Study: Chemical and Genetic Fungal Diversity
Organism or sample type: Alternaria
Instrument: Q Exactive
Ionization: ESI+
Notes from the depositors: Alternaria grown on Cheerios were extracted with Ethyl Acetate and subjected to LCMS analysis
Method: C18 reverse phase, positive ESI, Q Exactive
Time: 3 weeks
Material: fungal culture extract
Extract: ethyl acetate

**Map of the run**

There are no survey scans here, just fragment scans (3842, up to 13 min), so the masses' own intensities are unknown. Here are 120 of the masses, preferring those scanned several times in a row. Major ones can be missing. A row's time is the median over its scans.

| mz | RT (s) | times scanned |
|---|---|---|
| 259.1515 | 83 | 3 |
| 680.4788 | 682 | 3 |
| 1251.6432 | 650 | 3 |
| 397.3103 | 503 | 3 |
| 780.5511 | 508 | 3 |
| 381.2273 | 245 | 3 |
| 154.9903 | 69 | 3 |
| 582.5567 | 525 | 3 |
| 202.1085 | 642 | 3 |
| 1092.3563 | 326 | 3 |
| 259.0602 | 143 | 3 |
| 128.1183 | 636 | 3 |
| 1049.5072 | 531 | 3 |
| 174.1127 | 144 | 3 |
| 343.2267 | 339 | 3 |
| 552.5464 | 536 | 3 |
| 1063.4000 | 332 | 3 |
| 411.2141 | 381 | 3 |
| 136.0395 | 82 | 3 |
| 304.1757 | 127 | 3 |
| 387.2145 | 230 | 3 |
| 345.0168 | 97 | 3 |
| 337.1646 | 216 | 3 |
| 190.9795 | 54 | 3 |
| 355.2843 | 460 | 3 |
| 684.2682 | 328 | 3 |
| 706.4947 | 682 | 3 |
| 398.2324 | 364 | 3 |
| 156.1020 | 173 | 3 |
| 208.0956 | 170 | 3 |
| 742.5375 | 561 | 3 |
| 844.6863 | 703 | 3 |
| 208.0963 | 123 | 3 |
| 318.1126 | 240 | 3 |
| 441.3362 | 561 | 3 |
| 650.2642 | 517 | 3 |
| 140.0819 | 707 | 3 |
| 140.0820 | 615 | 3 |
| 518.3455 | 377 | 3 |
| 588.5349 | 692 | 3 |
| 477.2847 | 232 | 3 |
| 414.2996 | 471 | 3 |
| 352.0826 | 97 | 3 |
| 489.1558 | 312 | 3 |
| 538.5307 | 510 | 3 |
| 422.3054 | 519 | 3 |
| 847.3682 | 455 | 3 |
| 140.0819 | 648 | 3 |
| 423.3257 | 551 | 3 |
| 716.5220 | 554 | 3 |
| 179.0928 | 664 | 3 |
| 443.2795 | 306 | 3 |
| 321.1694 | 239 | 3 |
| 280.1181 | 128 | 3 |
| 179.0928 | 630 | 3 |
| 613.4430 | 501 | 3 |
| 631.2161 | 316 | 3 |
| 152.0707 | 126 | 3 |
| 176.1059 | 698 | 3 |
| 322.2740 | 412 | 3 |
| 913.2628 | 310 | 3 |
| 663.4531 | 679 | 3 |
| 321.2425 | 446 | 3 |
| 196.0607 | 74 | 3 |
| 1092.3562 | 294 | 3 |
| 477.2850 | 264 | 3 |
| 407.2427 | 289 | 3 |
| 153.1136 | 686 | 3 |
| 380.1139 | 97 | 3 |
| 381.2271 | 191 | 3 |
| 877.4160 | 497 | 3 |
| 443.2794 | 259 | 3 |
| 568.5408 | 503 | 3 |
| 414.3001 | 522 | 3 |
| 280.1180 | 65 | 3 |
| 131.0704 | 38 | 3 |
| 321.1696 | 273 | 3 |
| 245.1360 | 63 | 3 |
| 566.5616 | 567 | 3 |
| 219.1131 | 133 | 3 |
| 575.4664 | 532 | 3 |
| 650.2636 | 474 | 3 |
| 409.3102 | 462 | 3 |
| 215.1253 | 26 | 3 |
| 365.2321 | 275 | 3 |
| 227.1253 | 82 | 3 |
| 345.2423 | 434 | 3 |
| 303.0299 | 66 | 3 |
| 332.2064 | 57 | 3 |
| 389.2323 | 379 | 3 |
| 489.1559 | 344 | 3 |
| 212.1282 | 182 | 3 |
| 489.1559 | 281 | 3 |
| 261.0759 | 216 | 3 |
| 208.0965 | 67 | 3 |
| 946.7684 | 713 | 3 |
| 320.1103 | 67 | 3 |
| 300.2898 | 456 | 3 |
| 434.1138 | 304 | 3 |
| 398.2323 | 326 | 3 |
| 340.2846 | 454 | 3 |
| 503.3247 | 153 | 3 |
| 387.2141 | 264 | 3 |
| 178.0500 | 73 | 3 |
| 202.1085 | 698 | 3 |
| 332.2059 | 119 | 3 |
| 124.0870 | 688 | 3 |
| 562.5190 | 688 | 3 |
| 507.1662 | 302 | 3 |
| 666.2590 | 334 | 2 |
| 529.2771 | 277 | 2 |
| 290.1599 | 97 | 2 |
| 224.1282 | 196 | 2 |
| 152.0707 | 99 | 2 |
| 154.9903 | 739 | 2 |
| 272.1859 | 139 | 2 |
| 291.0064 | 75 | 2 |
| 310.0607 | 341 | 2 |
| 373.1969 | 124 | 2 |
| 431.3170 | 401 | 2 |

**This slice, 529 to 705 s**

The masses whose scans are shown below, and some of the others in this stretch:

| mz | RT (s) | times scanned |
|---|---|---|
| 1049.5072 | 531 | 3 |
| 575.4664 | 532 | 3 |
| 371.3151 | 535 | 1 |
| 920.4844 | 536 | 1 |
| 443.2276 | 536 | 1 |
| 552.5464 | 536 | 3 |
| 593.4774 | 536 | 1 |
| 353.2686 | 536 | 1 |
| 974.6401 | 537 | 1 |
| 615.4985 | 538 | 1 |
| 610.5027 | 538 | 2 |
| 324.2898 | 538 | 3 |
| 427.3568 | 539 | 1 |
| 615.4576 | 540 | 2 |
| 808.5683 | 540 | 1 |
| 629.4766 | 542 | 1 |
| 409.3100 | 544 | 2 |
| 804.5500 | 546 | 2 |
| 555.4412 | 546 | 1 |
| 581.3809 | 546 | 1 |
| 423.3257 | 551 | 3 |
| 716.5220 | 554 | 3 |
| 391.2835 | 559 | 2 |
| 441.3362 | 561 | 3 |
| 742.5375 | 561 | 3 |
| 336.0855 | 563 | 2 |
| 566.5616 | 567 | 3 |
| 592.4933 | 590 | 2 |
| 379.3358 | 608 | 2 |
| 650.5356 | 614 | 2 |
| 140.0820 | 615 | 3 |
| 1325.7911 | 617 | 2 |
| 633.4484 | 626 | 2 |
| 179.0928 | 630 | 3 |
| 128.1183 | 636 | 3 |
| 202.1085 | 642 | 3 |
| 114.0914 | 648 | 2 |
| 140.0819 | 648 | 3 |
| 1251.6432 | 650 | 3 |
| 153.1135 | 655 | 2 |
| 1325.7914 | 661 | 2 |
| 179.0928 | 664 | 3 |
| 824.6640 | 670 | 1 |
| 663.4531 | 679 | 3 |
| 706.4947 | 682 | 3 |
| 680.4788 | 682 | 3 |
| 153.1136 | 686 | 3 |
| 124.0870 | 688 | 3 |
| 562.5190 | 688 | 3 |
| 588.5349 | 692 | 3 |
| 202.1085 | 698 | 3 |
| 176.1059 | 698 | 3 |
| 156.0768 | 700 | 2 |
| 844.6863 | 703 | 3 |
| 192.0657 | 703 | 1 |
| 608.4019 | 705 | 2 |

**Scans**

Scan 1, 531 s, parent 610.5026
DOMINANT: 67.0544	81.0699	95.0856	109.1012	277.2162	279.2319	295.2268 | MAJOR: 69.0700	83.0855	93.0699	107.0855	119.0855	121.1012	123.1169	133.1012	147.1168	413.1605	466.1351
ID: Tentative composition C36H68NO6+. Another ion of the same compound would help confirm this. (p = 0.61).
Annotated peaks:
  67.0544: C5H7+
  69.0700: C5H9+
  81.0699: C6H9+
  83.0855: C6H11+
  93.0699: C7H9+
  95.0856: C7H11+
  107.0855: C8H11+
  109.1012: C8H13+
  119.0855: C9H11+
  121.1012: C9H13+
  123.1169: C9H15+
  133.1012: C10H13+
  147.1168: C11H15+
  277.2162: C18H29O2+
  279.2319: C18H31O2+
  295.2268: C18H31O3+

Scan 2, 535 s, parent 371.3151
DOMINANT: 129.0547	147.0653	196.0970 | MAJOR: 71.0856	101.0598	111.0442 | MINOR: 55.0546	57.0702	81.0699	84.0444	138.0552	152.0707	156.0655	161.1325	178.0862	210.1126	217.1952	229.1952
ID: Likely Di(2-ethylhexyl) adipate, CCCCC(CC)COC(=O)CCCCC(=O)OCC(CC)CCCC (C22H42O4, [M+H]+). (p = 0.83). Class: Fatty Acyls.
Structure candidates for C22H42O4 [M+H]+, most likely first:
  Di(2-ethylhexyl) adipate, CCCCC(CC)COC(=O)CCCCC(=O)OCC(CC)CCCC (0.83)
  not listed (0.17)
Annotated peaks:
  55.0546: C4H7+
  57.0702: C4H9+ (piece *CCCC)
  71.0856: C5H11+
  81.0699: C6H9+
  101.0598: C5H9O2+
  111.0442: C6H7O2+
  129.0547: C6H9O3+
  147.0653: C6H11O4+
  161.1325: C12H17+

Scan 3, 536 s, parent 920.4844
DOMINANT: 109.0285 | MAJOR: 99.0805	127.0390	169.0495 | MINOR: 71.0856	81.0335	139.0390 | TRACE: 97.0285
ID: Ion C44H74NO19+, likely [M+NH4]+ of C44H70O19; structure open. (p = 0.93).
Annotated peaks:
  71.0856: C5H11+
  81.0335: C5H5O+
  97.0285: C5H5O2+
  99.0805: C6H11O+
  109.0285: C6H5O2+
  127.0390: C6H7O3+
  139.0390: C7H7O3+
  169.0495: C8H9O4+

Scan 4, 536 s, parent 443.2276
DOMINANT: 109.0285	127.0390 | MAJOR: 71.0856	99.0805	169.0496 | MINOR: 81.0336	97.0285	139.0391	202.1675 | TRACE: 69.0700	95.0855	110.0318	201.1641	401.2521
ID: The ion is C22H35O9+. (p = 0.97).
Annotated peaks:
  71.0856: C5H11+
  81.0336: C5H5O+
  97.0285: C5H5O2+
  99.0805: C6H11O+
  109.0285: C6H5O2+
  127.0390: C6H7O3+
  139.0391: C7H7O3+
  169.0496: C8H9O4+

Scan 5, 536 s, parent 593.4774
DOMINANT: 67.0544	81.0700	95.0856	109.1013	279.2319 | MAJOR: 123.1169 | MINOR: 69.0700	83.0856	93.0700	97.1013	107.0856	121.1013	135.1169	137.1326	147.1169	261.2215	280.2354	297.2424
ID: The ion is C36H65O6+. (p = 0.99).
Annotated peaks:
  67.0544: C5H7+
  69.0700: C5H9+
  81.0700: C6H9+
  83.0856: C6H11+
  93.0700: C7H9+
  95.0856: C7H11+
  97.1013: C7H13+
  107.0856: C8H11+
  109.1013: C8H13+
  121.1013: C9H13+
  123.1169: C9H15+
  135.1169: C10H15+
  137.1326: C10H17+
  147.1169: C11H15+
  261.2215: C18H29O+
  279.2319: C18H31O2+
  297.2424: C18H33O3+

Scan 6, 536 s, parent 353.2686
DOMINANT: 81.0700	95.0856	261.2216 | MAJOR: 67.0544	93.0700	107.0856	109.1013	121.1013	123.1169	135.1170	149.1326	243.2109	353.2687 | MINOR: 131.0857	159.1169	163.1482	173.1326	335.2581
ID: The ion is C21H37O4+. (p = 1.00).
Annotated peaks:
  67.0544: C5H7+
  81.0700: C6H9+
  93.0700: C7H9+
  95.0856: C7H11+
  107.0856: C8H11+
  109.1013: C8H13+
  121.1013: C9H13+
  123.1169: C9H15+
  131.0857: C10H11+
  135.1170: C10H15+
  149.1326: C11H17+
  159.1169: C12H15+
  163.1482: C12H19+ loss of C9H18O4
  173.1326: C13H17+
  243.2109: C18H27+
  261.2216: C18H29O+ loss of C3H8O3
  335.2581: C21H35O3+ loss of H2O
  353.2687: C21H37O4+ precursor

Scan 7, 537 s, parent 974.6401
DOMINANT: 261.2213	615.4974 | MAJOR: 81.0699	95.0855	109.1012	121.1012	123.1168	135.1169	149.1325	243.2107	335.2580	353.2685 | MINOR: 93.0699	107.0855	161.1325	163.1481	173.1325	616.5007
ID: Fragments with one fitting formula: 173.1325 C13H17+, 163.1481 C12H19+, 161.1325 C12H17+, 149.1325 C11H17+, 135.1169 C10H15+, 123.1168 C9H15+, 121.1012 C9H13+, 109.1012 C8H13+, 107.0855 C8H11+, 95.0855 C7H11+, 93.0699 C7H9+, 81.0699 C6H9+. No formula scored well. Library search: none.

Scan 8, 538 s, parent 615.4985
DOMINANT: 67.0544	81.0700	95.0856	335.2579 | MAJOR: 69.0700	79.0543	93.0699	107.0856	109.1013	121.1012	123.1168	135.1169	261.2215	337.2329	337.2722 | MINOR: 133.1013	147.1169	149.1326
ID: The ion is C39H67O5+. (p = 0.99).
Annotated peaks:
  67.0544: C5H7+
  69.0700: C5H9+
  79.0543: C6H7+
  81.0700: C6H9+
  93.0699: C7H9+
  95.0856: C7H11+
  107.0856: C8H11+
  109.1013: C8H13+
  121.1012: C9H13+
  123.1168: C9H15+
  133.1013: C10H13+
  135.1169: C10H15+
  147.1169: C11H15+
  149.1326: C11H17+
  261.2215: C18H29O+
  335.2579: C21H35O3+

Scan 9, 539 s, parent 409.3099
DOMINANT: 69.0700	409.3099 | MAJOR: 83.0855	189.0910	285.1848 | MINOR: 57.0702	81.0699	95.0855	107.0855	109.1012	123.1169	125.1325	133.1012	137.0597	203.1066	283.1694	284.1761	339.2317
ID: The ion is C28H41O2+. (p = 1.00).
Annotated peaks:
  57.0702: C4H9+
  69.0700: C5H9+
  81.0699: C6H9+
  83.0855: C6H11+
  95.0855: C7H11+
  107.0855: C8H11+
  109.1012: C8H13+
  123.1169: C9H15+
  125.1325: C9H17+
  133.1012: C10H13+
  137.0597: C8H9O2+
  189.0910: C12H13O2+
  203.1066: C13H15O2+
  283.1694: C19H23O2+ loss of C9H18
  285.1848: C19H25O2+ loss of C9H16
  339.2317: C23H31O2+ loss of C5H10
  409.3099: C28H41O2+ precursor

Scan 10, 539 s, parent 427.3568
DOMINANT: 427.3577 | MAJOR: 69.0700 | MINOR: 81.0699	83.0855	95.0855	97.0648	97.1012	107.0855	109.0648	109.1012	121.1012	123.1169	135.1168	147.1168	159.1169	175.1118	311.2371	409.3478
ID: Ion C29H47O2+, likely [M+H]+ of C29H46O2; structure open. (p = 0.93).
Annotated peaks:
  69.0700: C5H9+
  81.0699: C6H9+
  83.0855: C6H11+
  95.0855: C7H11+
  97.0648: C6H9O+
  97.1012: C7H13+
  107.0855: C8H11+
  109.0648: C7H9O+
  109.1012: C8H13+
  121.1012: C9H13+
  123.1169: C9H15+
  135.1168: C10H15+
  147.1168: C11H15+
  159.1169: C12H15+
  175.1118: C12H15O+
  311.2371: C22H31O+ loss of C7H16O
  409.3478: C29H45O+ loss of H2O
  427.3577: C29H47O2+ precursor

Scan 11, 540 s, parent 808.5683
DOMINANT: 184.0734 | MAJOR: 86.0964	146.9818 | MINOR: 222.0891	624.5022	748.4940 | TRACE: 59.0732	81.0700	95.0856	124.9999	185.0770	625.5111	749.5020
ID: Ion C42H83NO11P+, likely [M+H]+ of C42H82NO11P; structure open. This scan alone may not settle the call. (p = 0.74).
Annotated peaks:
  86.0964: C5H12N+
  184.0734: C5H15NO4P+
  222.0891: C8H17NO4P+

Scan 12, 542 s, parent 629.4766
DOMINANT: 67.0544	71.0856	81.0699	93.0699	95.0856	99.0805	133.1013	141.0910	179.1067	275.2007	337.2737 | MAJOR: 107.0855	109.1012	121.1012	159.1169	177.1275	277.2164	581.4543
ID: Formula only (level 4): C39H64O6, [M+H]+.
Annotated peaks:
  67.0544: C5H7+
  71.0856: C5H11+
  81.0699: C6H9+
  93.0699: C7H9+
  95.0856: C7H11+
  99.0805: C6H11O+
  107.0855: C8H11+
  109.1012: C8H13+
  121.1012: C9H13+
  133.1013: C10H13+
  141.0910: C8H13O2+
  159.1169: C12H15+
  177.1275: C12H17O+
  179.1067: C11H15O2+
  275.2007: C18H27O2+
  277.2164: C18H29O2+
  337.2737: C21H37O3+

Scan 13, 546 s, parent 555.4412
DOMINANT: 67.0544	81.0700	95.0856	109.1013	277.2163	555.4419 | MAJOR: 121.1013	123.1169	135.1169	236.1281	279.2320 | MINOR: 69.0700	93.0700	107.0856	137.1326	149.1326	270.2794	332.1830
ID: Tentative composition C36H59O4+. Another ion of the same compound would help confirm this. (p = 0.65).
Annotated peaks:
  67.0544: C5H7+
  69.0700: C5H9+
  81.0700: C6H9+
  93.0700: C7H9+
  95.0856: C7H11+
  107.0856: C8H11+
  109.1013: C8H13+
  121.1013: C9H13+
  123.1169: C9H15+
  135.1169: C10H15+
  137.1326: C10H17+
  149.1326: C11H17+
  277.2163: C18H29O2+
  279.2320: C18H31O2+
  555.4419: C36H59O4+ precursor

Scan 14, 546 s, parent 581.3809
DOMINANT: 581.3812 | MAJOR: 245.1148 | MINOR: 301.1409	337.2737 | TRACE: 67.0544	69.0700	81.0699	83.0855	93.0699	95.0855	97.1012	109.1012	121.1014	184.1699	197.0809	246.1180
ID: Ion C34H54NaO6+, likely [M+Na]+ of C34H54O6; structure open. (p = 0.94).
Annotated peaks:
  67.0544: C5H7+
  69.0700: C5H9+
  81.0699: C6H9+
  83.0855: C6H11+
  95.0855: C7H11+
  109.1012: C8H13+
  197.0809: C10H13O4+
  245.1148: C13H18NaO3+
  301.1409: C16H22NaO4+
  337.2737: C21H37O3+
  581.3812: C34H54NaO6+ precursor

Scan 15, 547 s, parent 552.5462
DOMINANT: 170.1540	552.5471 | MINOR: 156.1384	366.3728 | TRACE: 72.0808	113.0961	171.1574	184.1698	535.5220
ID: Ion C34H70N3O2+, likely [M+H]+ of C34H69N3O2; structure open. (p = 0.80). Class: Fatty Acyls.
Structure candidates for C34H69N3O2 [M+H]+, most likely first:
  CCCCCCCCCCCCCCCCCCCC(=O)NCCCCNCCCNC(=O)CCCCCC (in silico) (0.12)
  not listed (0.88)
Annotated peaks:
  113.0961: C7H13O+
  156.1384: C9H18NO+
  170.1540: C10H20NO+
  366.3728: C24H48NO+ loss of C10H22N2O
  552.5471: C34H70N3O2+ precursor

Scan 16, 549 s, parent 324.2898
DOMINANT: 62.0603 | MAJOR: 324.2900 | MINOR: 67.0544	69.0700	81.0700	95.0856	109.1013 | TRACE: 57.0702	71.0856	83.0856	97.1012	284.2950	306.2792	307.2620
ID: [M+H]+ of NAE 18:2, C20H37NO2. (p = 0.97).
Annotated peaks:
  57.0702: C4H9+
  62.0603: C2H8NO+
  67.0544: C5H7+
  69.0700: C5H9+
  81.0700: C6H9+
  83.0856: C6H11+
  95.0856: C7H11+
  109.1013: C8H13+
  324.2900: C20H38NO2+ precursor

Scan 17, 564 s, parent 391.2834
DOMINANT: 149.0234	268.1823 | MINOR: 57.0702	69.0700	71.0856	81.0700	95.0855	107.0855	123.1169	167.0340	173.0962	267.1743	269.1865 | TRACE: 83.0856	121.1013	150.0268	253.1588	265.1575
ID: Tentative composition C24H39O4+. (p = 0.68).
Annotated peaks:
  57.0702: C4H9+
  69.0700: C5H9+
  71.0856: C5H11+
  81.0700: C6H9+
  83.0856: C6H11+
  95.0855: C7H11+
  107.0855: C8H11+
  121.1013: C9H13+
  123.1169: C9H15+
  149.0234: C8H5O3+
  167.0340: C8H7O4+
  173.0962: C12H13O+

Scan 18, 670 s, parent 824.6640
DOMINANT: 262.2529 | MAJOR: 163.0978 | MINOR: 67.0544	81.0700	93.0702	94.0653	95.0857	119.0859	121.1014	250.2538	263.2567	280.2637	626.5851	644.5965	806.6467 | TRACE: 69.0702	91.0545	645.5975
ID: A weak lead: HexCer 42:3;O3, C48H89NO9, [M+H]+. (p = 0.55).
Annotated peaks:
  67.0544: C5H7+
  69.0702: C5H9+
  81.0700: C6H9+
  91.0545: C7H7+
  93.0702: C7H9+
  94.0653: C6H8N+
  95.0857: C7H11+
  119.0859: C9H11+
  121.1014: C9H13+
  250.2538: C17H32N+
  262.2529: C18H32N+
  280.2637: C18H34NO+
  644.5965: C42H78NO3+ loss of C6H12O6

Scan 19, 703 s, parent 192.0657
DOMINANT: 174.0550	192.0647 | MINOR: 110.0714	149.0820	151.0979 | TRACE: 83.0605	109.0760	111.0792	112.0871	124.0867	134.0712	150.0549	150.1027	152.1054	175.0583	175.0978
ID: Ion C10H10NO3+, likely [M+H]+ of C10H9NO3; structure open. (p = 0.80).
Annotated peaks:
  150.0549: C8H8NO2+ loss of C2H2O
  174.0550: C10H8NO2+ loss of H2O
  192.0647: C10H10NO3+ precursor

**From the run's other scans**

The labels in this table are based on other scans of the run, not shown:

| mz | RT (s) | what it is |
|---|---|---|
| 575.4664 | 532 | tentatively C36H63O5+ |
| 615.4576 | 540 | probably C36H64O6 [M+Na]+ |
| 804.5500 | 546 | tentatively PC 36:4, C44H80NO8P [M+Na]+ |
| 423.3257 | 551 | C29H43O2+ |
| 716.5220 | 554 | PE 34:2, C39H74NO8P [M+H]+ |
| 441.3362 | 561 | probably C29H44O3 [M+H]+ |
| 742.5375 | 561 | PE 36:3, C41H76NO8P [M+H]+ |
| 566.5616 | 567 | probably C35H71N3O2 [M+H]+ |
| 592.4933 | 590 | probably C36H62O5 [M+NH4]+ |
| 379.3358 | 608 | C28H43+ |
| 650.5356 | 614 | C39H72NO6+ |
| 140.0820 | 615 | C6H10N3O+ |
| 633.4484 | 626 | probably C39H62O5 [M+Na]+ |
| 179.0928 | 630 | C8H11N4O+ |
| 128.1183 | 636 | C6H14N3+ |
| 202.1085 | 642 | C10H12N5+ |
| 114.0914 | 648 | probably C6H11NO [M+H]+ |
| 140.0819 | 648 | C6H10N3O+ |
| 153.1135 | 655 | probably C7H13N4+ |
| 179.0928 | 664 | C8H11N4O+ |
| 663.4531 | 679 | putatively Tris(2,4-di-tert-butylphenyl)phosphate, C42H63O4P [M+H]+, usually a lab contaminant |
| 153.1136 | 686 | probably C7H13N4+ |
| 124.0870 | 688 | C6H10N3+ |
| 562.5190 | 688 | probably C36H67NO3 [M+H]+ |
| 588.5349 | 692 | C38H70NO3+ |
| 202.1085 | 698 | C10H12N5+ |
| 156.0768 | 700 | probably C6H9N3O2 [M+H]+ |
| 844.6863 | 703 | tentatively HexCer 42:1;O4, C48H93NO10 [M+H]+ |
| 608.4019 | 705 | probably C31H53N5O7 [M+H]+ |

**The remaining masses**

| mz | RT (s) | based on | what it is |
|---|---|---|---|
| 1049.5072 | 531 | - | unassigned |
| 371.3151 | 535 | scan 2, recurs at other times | likely Di(2-ethylhexyl) adipate, C22H42O4 [M+H]+, usually a lab contaminant (perhaps background, or a peak's tail) |
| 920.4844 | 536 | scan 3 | probably C44H70O19 [M+NH4]+ |
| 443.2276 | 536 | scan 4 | C22H35O9+ |
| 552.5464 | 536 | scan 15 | probably C34H69N3O2 [M+H]+ |
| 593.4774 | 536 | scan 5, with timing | probably [M+H]+ of the molecule that gives 615.4576 (C36H64O6) |
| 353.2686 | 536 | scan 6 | C21H37O4+ |
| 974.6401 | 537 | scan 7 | unassigned |
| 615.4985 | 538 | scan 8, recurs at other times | C39H67O5+ (perhaps background, or a peak's tail) |
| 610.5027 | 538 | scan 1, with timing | probably [M+NH4]+ of the molecule that gives 615.4576 (C36H64O6) |
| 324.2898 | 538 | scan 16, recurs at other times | NAE 18:2, C20H37NO2 [M+H]+ (perhaps background, or a peak's tail) |
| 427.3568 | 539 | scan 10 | probably C29H46O2 [M+H]+ |
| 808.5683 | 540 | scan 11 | probably C42H82NO11P [M+H]+ |
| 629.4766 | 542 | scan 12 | probably C39H64O6 [M+H]+ |
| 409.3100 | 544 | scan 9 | C28H41O2+ |
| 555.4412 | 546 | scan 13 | tentatively C36H59O4+ |
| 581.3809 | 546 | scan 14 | probably C34H54O6 [M+Na]+ |
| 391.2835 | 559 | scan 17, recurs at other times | tentatively C24H39O4+ (perhaps background, or a peak's tail) |
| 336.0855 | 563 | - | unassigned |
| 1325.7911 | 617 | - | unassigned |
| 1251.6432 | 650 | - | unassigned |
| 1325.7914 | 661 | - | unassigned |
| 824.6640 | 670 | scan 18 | tentatively HexCer 42:3;O3, C48H89NO9 [M+H]+ |
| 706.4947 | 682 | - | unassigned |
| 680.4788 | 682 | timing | probably [M+NH4]+ of the molecule that gives 663.4531 (putatively Tris(2,4-di-tert-butylphenyl)phosphate), usually a lab contaminant |
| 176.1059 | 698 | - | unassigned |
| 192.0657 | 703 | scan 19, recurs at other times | probably C10H9NO3 [M+H]+ (perhaps background, or a peak's tail) |

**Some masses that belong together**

- At 540 s, 3 masses probably come from one molecule, C36H64O6: 615.4576 [M+Na]+, 593.4774 [M+H]+ and 610.5027 [M+NH4]+.
- At 679 s, 2 masses probably come from one molecule, putatively Tris(2,4-di-tert-butylphenyl)phosphate (C42H63O4P), usually a lab contaminant: 663.4531 [M+H]+ and 680.4788 [M+NH4]+.